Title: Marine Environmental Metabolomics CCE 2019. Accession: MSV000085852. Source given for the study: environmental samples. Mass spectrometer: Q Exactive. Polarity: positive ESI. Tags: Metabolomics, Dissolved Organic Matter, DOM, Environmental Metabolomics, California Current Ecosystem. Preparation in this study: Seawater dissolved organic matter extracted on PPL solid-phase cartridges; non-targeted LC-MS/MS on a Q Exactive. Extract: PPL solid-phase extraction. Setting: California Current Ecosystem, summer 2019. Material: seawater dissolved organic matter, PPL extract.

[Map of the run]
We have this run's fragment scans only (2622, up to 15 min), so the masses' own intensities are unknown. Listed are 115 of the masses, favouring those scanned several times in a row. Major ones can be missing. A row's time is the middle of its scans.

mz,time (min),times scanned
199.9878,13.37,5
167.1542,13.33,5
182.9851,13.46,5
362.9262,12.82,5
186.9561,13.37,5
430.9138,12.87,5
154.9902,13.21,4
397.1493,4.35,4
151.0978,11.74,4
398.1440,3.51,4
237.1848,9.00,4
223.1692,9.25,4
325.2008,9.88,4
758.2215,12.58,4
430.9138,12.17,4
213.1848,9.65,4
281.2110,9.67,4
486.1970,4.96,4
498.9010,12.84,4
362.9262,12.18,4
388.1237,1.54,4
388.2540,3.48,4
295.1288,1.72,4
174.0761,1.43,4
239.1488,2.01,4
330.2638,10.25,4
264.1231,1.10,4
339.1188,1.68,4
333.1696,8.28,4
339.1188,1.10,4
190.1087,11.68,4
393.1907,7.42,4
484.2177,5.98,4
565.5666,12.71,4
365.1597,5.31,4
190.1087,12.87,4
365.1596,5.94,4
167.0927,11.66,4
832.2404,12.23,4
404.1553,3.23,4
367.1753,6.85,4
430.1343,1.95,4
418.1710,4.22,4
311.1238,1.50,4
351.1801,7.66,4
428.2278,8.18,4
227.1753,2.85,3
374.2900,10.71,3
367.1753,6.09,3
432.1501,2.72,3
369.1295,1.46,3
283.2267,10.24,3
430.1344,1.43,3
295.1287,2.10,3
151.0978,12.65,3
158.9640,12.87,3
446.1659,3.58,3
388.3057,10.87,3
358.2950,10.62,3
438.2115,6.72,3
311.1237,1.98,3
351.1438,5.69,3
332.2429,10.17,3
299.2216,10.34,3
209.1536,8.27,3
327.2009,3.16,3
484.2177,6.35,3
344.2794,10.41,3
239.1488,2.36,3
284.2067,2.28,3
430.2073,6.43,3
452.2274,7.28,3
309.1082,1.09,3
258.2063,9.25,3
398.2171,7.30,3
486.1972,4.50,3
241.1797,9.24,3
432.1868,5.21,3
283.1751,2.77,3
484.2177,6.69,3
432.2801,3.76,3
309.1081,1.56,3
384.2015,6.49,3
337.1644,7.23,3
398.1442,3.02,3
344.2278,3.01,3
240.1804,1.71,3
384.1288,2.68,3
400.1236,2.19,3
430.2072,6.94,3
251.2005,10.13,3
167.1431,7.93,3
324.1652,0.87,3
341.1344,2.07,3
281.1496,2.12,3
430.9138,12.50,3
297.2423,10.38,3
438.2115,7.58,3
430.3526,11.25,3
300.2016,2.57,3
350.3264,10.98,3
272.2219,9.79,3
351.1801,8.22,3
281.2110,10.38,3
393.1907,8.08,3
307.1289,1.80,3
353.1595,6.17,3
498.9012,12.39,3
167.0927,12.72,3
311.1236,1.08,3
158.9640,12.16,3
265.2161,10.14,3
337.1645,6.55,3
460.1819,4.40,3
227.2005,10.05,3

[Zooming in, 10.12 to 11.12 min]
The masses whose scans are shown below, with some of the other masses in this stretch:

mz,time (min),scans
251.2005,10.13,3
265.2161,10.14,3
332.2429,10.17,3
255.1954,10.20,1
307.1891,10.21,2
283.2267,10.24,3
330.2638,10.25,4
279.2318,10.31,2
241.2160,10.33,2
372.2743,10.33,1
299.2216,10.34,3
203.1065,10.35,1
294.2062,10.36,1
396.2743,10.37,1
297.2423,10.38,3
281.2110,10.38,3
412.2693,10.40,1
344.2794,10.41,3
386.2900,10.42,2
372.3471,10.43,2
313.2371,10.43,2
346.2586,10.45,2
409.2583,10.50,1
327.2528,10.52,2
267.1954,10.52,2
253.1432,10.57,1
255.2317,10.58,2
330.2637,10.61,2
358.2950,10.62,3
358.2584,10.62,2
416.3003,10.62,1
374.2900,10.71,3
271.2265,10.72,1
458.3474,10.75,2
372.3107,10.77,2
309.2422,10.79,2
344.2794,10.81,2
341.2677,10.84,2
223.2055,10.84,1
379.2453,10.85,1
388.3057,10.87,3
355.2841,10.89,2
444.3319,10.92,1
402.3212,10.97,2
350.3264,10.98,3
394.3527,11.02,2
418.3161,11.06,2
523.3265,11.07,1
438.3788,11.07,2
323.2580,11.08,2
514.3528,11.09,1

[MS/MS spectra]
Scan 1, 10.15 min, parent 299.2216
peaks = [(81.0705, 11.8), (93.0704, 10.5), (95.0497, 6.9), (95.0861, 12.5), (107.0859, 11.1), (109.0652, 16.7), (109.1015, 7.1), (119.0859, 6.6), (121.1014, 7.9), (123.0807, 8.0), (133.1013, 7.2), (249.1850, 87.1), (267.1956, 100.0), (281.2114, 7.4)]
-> Ion C17H31O4+, likely [M+H]+ of C17H30O4; structure open.
Peak formulas, by exact mass: 81.0705 C6H9+; 93.0704 C7H9+; 95.0497 C6H7O+; 95.0861 C7H11+; 107.0859 C8H11+; 109.0652 C7H9O+; 109.1015 C8H13+; 119.0859 C9H11+; 121.1014 C9H13+; 123.0807 C8H11O+; 133.1013 C10H13+; 249.1850 C16H25O2+; 267.1956 C16H27O3+ (loss of CH4O); 281.2114 C17H29O3+ (loss of H2O)

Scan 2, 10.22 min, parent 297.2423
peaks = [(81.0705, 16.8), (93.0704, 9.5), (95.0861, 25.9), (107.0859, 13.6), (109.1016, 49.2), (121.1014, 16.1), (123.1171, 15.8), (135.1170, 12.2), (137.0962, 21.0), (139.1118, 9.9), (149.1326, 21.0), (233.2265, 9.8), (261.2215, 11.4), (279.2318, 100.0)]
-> Composition C18H33O3+; not identified further.
Peak formulas, by exact mass: 81.0705 C6H9+; 93.0704 C7H9+; 95.0861 C7H11+; 107.0859 C8H11+; 109.1016 C8H13+; 121.1014 C9H13+; 123.1171 C9H15+; 135.1170 C10H15+; 137.0962 C9H13O+; 139.1118 C9H15O+; 149.1326 C11H17+; 233.2265 C17H29+ (loss of CH2O2 + H2O); 261.2215 C18H29O+ (loss of 2 H2O)

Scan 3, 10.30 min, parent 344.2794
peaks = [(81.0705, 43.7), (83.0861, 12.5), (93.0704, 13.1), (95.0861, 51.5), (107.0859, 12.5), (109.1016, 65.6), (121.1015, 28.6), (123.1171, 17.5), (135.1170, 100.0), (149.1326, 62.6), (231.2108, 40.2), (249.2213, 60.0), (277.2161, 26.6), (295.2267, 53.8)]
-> Ion C19H38NO4+, likely [M+NH4]+ of C19H34O4; structure open.
Peak formulas, by exact mass: 81.0705 C6H9+; 83.0861 C6H11+; 93.0704 C7H9+; 95.0861 C7H11+; 107.0859 C8H11+; 109.1016 C8H13+; 121.1015 C9H13+; 123.1171 C9H15+; 135.1170 C10H15+; 149.1326 C11H17+; 231.2108 C17H27+; 249.2213 C17H29O+

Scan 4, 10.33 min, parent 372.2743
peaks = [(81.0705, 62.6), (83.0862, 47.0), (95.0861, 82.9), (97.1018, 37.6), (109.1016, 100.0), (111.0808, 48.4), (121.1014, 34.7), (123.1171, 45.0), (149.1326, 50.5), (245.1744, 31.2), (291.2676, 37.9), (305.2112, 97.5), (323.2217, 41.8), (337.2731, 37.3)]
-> Ion C20H38NO5+, likely [M+NH4]+ of C20H34O5; structure open.
Peak formulas, by exact mass: 81.0705 C6H9+; 83.0862 C6H11+; 95.0861 C7H11+; 97.1018 C7H13+; 109.1016 C8H13+; 111.0808 C7H11O+; 121.1014 C9H13+; 123.1171 C9H15+; 149.1326 C11H17+

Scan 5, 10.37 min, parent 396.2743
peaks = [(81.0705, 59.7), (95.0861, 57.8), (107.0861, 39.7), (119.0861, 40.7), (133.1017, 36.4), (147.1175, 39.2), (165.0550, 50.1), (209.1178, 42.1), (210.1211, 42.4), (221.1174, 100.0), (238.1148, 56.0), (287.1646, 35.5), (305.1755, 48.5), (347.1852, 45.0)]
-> Ion C22H38NO5+, likely [M+NH4]+ of C22H34O5; structure open.
Peak formulas, by exact mass: 81.0705 C6H9+; 95.0861 C7H11+; 107.0861 C8H11+; 119.0861 C9H11+; 133.1017 C10H13+; 147.1175 C11H15+; 165.0550 C9H9O3+; 209.1178 C12H17O3+; 221.1174 C13H17O3+
Candidates for C22H34O5 [M+NH4]+, with the chance of each: Pleuromutilin, C=CC1(C)CC(OC(=O)CO)C2(C)C(C)CCC3(CCC(=O)C32)C(C)C1O, p=16%; none of these, p=84%

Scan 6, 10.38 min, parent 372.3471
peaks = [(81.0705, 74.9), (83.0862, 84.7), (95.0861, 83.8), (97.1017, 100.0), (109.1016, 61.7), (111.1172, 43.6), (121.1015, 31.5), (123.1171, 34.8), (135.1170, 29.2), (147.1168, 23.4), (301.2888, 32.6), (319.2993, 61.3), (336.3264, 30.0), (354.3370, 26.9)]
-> Composition C22H46NO3+; not identified further.
Peak formulas, by exact mass: 81.0705 C6H9+; 83.0862 C6H11+; 95.0861 C7H11+; 97.1017 C7H13+; 109.1016 C8H13+; 111.1172 C8H15+; 121.1015 C9H13+; 123.1171 C9H15+; 135.1170 C10H15+; 147.1168 C11H15+; 336.3264 C22H42NO+ (loss of 2 H2O); 354.3370 C22H44NO2+ (loss of H2O)

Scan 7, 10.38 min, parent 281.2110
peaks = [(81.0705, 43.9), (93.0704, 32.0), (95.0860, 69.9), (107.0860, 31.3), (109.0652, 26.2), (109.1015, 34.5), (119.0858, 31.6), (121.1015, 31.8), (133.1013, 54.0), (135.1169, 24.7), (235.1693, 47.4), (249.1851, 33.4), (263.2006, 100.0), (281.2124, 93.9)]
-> This mass peaks at the same time as that of scan 1, and the two masses fit one molecule, C17H30O4, as [M+H]+ there and [M+H-H2O]+ here. That would make the ion C17H29O3+.
Peak formulas, by exact mass: 81.0705 C6H9+; 93.0704 C7H9+; 95.0860 C7H11+; 107.0860 C8H11+; 109.0652 C7H9O+; 109.1015 C8H13+; 119.0858 C9H11+; 121.1015 C9H13+; 133.1013 C10H13+; 135.1169 C10H15+; 235.1693 C15H23O2+ (loss of C2H6O); 263.2006 C17H27O2+ (loss of H2O); 281.2124 C17H29O3+ (precursor)

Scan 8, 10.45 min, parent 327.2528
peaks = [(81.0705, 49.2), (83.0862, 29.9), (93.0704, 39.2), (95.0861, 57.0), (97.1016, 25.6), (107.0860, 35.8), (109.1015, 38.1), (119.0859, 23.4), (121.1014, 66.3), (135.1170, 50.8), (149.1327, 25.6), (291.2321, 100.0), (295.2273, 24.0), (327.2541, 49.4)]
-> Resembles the [M+H]+ spectrum of Androstane-3,17-diol (CC12CCC3C(CCC4CC(O)CCC43C)C1CCC2O, m/z 293.2475); the precursor differs by +H2O2. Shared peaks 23, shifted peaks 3. That gives C19H34O4 ([M+H]+). The formula is firmer than the structure.
Peak formulas, by exact mass: 81.0705 C6H9+; 83.0862 C6H11+; 93.0704 C7H9+; 95.0861 C7H11+; 107.0860 C8H11+; 109.1015 C8H13+; 119.0859 C9H11+; 121.1014 C9H13+; 135.1170 C10H15+; 149.1327 C11H17+; 291.2321 C19H31O2+ (loss of 2 H2O); 327.2541 C19H35O4+ (precursor)

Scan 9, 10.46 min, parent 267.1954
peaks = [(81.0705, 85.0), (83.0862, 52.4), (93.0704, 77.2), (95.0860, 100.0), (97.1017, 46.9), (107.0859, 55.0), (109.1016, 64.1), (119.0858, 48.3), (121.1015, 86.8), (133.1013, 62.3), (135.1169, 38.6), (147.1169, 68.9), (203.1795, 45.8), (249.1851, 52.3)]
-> Composition C16H27O3+; not identified further.
Peak formulas, by exact mass: 81.0705 C6H9+; 83.0862 C6H11+; 93.0704 C7H9+; 95.0860 C7H11+; 97.1017 C7H13+; 107.0859 C8H11+; 109.1016 C8H13+; 119.0858 C9H11+; 121.1015 C9H13+; 133.1013 C10H13+; 135.1169 C10H15+; 147.1169 C11H15+; 203.1795 C15H23+ (loss of CH2O2 + H2O); 249.1851 C16H25O2+ (loss of H2O)

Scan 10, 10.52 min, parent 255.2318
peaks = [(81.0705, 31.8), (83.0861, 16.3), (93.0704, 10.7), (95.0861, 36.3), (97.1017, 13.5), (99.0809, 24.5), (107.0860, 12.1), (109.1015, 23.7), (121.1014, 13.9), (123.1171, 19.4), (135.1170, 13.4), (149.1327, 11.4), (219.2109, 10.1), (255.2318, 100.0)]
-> Composition C16H31O2+; not identified further.
Peak formulas, by exact mass: 81.0705 C6H9+; 83.0861 C6H11+; 93.0704 C7H9+; 95.0861 C7H11+; 97.1017 C7H13+; 99.0809 C6H11O+; 107.0860 C8H11+; 109.1015 C8H13+; 121.1014 C9H13+; 123.1171 C9H15+; 135.1170 C10H15+; 219.2109 C16H27+ (loss of 2 H2O); 255.2318 C16H31O2+ (precursor)

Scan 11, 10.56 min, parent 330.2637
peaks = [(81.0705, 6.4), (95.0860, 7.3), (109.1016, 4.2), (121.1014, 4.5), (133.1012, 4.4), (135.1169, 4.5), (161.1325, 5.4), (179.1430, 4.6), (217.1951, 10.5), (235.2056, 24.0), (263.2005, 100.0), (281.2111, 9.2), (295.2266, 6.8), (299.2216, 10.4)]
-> Ion C18H36NO4+, likely [M+NH4]+ of C18H32O4; structure open.
Peak formulas, by exact mass: 81.0705 C6H9+; 95.0860 C7H11+; 109.1016 C8H13+; 121.1014 C9H13+; 133.1012 C10H13+; 135.1169 C10H15+; 161.1325 C12H17+; 179.1430 C12H19O+; 217.1951 C16H25+; 235.2056 C16H27O+; 263.2005 C17H27O2+

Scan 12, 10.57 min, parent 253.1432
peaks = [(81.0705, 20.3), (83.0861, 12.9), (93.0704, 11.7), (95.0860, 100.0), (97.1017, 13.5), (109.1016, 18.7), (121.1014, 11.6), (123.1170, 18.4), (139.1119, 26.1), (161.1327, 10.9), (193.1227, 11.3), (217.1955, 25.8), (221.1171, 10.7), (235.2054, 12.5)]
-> Composition C14H21O4+; not identified further.
Peak formulas, by exact mass: 81.0705 C6H9+; 83.0861 C6H11+; 93.0704 C7H9+; 95.0860 C7H11+; 97.1017 C7H13+; 109.1016 C8H13+; 121.1014 C9H13+; 123.1170 C9H15+; 139.1119 C9H15O+; 161.1327 C12H17+ (loss of C2H4O4); 193.1227 C12H17O2+ (loss of C2H4O2); 221.1171 C13H17O3+ (loss of CH4O)

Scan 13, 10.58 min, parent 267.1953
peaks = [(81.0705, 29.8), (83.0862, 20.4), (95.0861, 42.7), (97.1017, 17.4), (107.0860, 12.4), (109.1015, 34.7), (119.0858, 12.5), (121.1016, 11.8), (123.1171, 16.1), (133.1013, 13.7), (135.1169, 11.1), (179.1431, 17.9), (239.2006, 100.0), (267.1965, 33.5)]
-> Composition C16H27O3+; not identified further.
Peak formulas, by exact mass: 81.0705 C6H9+; 83.0862 C6H11+; 95.0861 C7H11+; 97.1017 C7H13+; 107.0860 C8H11+; 109.1015 C8H13+; 119.0858 C9H11+; 121.1016 C9H13+; 123.1171 C9H15+; 133.1013 C10H13+; 135.1169 C10H15+; 179.1431 C12H19O+ (loss of C4H8O2); 239.2006 C15H27O2+ (loss of CO); 267.1965 C16H27O3+ (precursor)

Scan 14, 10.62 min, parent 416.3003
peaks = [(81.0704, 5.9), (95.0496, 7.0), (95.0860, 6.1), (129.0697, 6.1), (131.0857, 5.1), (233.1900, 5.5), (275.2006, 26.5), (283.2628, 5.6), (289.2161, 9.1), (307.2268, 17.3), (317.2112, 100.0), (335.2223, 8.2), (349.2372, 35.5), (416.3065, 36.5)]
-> Ion C22H42NO6+, likely [M+NH4]+ of C22H38O6; structure open.

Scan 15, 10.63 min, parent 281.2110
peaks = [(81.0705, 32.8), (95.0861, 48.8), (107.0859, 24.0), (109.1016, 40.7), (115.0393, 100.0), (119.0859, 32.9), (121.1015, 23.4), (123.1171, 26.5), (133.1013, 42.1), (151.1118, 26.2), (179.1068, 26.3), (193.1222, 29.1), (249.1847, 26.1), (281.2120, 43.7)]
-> This mass peaks at the same time as that of scan 1, and together they fit one molecule, C17H30O4, as [M+H]+ there and [M+H-H2O]+ here. So this ion is probably C17H29O3+.
Peak formulas, by exact mass: 81.0705 C6H9+; 95.0861 C7H11+; 107.0859 C8H11+; 109.1016 C8H13+; 115.0393 C5H7O3+; 119.0859 C9H11+; 121.1015 C9H13+; 123.1171 C9H15+; 133.1013 C10H13+; 151.1118 C10H15O+; 179.1068 C11H15O2+; 193.1222 C12H17O2+ (loss of C5H12O); 281.2120 C17H29O3+ (precursor)

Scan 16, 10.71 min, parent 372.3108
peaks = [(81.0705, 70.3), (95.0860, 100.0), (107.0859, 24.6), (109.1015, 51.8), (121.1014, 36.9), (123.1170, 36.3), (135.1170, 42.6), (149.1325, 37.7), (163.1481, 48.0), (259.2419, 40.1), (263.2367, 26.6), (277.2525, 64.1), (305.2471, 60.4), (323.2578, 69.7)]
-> Ion C21H42NO4+, likely [M+NH4]+ of C21H38O4; structure open.
Peak formulas, by exact mass: 81.0705 C6H9+; 95.0860 C7H11+; 107.0859 C8H11+; 109.1015 C8H13+; 121.1014 C9H13+; 123.1170 C9H15+; 135.1170 C10H15+; 149.1325 C11H17+; 163.1481 C12H19+

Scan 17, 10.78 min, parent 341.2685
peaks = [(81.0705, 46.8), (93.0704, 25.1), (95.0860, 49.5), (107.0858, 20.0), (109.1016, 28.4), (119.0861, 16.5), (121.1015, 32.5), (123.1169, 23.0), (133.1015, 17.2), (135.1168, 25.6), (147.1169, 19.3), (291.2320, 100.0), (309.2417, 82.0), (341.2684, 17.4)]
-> Ion C20H37O4+, likely [M+H]+ of C20H36O4; structure open.
Peak formulas, by exact mass: 81.0705 C6H9+; 93.0704 C7H9+; 95.0860 C7H11+; 107.0858 C8H11+; 109.1016 C8H13+; 119.0861 C9H11+; 121.1015 C9H13+; 123.1169 C9H15+; 133.1015 C10H13+; 135.1168 C10H15+; 147.1169 C11H15+; 291.2320 C19H31O2+; 341.2684 C20H37O4+ (precursor)

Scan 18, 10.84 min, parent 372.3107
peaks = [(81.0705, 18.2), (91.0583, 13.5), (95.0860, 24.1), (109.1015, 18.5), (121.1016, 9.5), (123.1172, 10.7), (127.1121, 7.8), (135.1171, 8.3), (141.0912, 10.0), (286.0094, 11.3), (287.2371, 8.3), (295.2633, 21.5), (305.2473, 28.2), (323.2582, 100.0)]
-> Ion C21H42NO4+, likely [M+NH4]+ of C21H38O4; structure open.

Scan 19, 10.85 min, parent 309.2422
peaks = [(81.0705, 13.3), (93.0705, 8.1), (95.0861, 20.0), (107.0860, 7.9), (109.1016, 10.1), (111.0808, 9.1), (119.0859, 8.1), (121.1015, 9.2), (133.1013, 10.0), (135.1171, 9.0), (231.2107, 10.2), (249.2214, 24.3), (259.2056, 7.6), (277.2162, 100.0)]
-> Composition C19H33O3+; not identified further.
Peak formulas, by exact mass: 81.0705 C6H9+; 93.0705 C7H9+; 95.0861 C7H11+; 107.0860 C8H11+; 109.1016 C8H13+; 111.0808 C7H11O+; 119.0859 C9H11+; 121.1015 C9H13+; 133.1013 C10H13+; 135.1171 C10H15+; 231.2107 C17H27+ (loss of C2H6O3); 249.2214 C17H29O+ (loss of C2H4O2); 259.2056 C18H27O+; 277.2162 C18H29O2+ (loss of CH4O)

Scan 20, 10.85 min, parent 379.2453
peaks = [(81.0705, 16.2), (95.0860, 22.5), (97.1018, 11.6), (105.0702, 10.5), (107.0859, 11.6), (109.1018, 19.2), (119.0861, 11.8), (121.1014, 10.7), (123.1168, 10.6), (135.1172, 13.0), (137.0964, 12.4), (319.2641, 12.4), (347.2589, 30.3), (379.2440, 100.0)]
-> Fragments with one fitting formula: 137.0964 C9H13O+, 135.1172 C10H15+, 121.1014 C9H13+, 119.0861 C9H11+, 109.1018 C8H13+, 107.0859 C8H11+, 105.0702 C8H9+, 97.1018 C7H13+, 95.0860 C7H11+, 81.0705 C6H9+.

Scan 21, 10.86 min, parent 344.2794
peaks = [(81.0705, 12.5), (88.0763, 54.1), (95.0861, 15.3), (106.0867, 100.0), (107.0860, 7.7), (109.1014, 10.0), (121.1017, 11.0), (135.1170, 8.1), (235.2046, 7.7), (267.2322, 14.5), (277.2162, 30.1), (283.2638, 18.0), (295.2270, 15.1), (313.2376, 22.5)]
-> Composition C19H38NO4+; not identified further.
Peak formulas, by exact mass: 81.0705 C6H9+; 95.0861 C7H11+; 107.0860 C8H11+; 109.1014 C8H13+; 121.1017 C9H13+; 135.1170 C10H15+; 267.2322 C17H31O2+ (loss of C2H7NO2); 283.2638 C18H35O2+ (loss of CH3NO2); 295.2270 C18H31O3+; 313.2376 C18H33O4+ (loss of CH5N)

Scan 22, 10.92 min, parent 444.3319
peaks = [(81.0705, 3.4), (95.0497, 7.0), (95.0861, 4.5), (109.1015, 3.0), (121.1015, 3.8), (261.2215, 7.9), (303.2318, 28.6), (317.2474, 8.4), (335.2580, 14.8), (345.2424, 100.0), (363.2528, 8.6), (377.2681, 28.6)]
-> Ion C24H46NO6+, likely [M+NH4]+ of C24H42O6; structure open.

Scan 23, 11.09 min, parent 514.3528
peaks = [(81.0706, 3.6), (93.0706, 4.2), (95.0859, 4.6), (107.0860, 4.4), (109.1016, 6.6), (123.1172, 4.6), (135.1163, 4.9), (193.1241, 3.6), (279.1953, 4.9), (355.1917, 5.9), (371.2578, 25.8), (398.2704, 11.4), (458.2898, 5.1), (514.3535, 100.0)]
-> Ion formula probably C31H48NO5+.

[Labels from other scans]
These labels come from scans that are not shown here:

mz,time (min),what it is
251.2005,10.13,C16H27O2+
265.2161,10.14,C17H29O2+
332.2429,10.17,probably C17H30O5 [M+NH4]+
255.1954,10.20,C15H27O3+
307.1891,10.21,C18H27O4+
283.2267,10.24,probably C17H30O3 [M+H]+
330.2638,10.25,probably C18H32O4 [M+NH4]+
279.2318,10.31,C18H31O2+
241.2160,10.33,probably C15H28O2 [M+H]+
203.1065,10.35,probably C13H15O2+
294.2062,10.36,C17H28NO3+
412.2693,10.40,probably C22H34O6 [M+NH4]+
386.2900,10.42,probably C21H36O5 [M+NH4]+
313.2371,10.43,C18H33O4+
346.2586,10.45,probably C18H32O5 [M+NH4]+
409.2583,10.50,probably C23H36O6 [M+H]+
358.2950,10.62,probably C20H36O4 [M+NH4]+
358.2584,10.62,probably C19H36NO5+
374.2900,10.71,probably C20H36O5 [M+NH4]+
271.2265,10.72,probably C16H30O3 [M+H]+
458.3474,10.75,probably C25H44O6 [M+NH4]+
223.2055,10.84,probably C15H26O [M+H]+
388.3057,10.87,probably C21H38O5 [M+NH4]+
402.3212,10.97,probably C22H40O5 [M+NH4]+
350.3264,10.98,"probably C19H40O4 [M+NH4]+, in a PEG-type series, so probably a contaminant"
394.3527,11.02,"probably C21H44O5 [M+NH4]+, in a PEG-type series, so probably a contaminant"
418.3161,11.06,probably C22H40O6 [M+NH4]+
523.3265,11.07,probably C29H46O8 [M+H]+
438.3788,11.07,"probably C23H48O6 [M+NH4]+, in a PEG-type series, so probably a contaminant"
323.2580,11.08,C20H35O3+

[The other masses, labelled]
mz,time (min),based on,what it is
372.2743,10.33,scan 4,probably C20H34O5 [M+NH4]+
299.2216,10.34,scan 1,probably C17H30O4 [M+H]+
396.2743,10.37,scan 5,probably C22H34O5 [M+NH4]+
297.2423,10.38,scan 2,C18H33O3+
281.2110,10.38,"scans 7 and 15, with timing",probably [M+H-H2O]+ of the molecule that gives 299.2216 (C17H30O4)
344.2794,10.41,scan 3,probably C19H34O4 [M+NH4]+
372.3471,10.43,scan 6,C22H46NO3+
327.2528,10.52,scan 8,probably C19H34O4 [M+H]+
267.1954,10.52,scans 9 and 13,C16H27O3+
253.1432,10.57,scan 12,C14H21O4+
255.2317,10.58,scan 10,C16H31O2+
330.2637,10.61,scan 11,probably C18H32O4 [M+NH4]+
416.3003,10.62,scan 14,probably C22H38O6 [M+NH4]+
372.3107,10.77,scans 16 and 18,probably C21H38O4 [M+NH4]+
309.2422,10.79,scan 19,C19H33O3+
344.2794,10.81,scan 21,C19H38NO4+
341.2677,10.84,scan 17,probably C20H36O4 [M+H]+
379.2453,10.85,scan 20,unknown
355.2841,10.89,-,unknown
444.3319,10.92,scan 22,probably C24H42O6 [M+NH4]+
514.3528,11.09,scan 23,tentatively C31H48NO5+

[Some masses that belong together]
- At 10.34 min, 2 masses probably come from one molecule, C17H30O4: 299.2216 [M+H]+ and 281.2110 [M+H-H2O]+.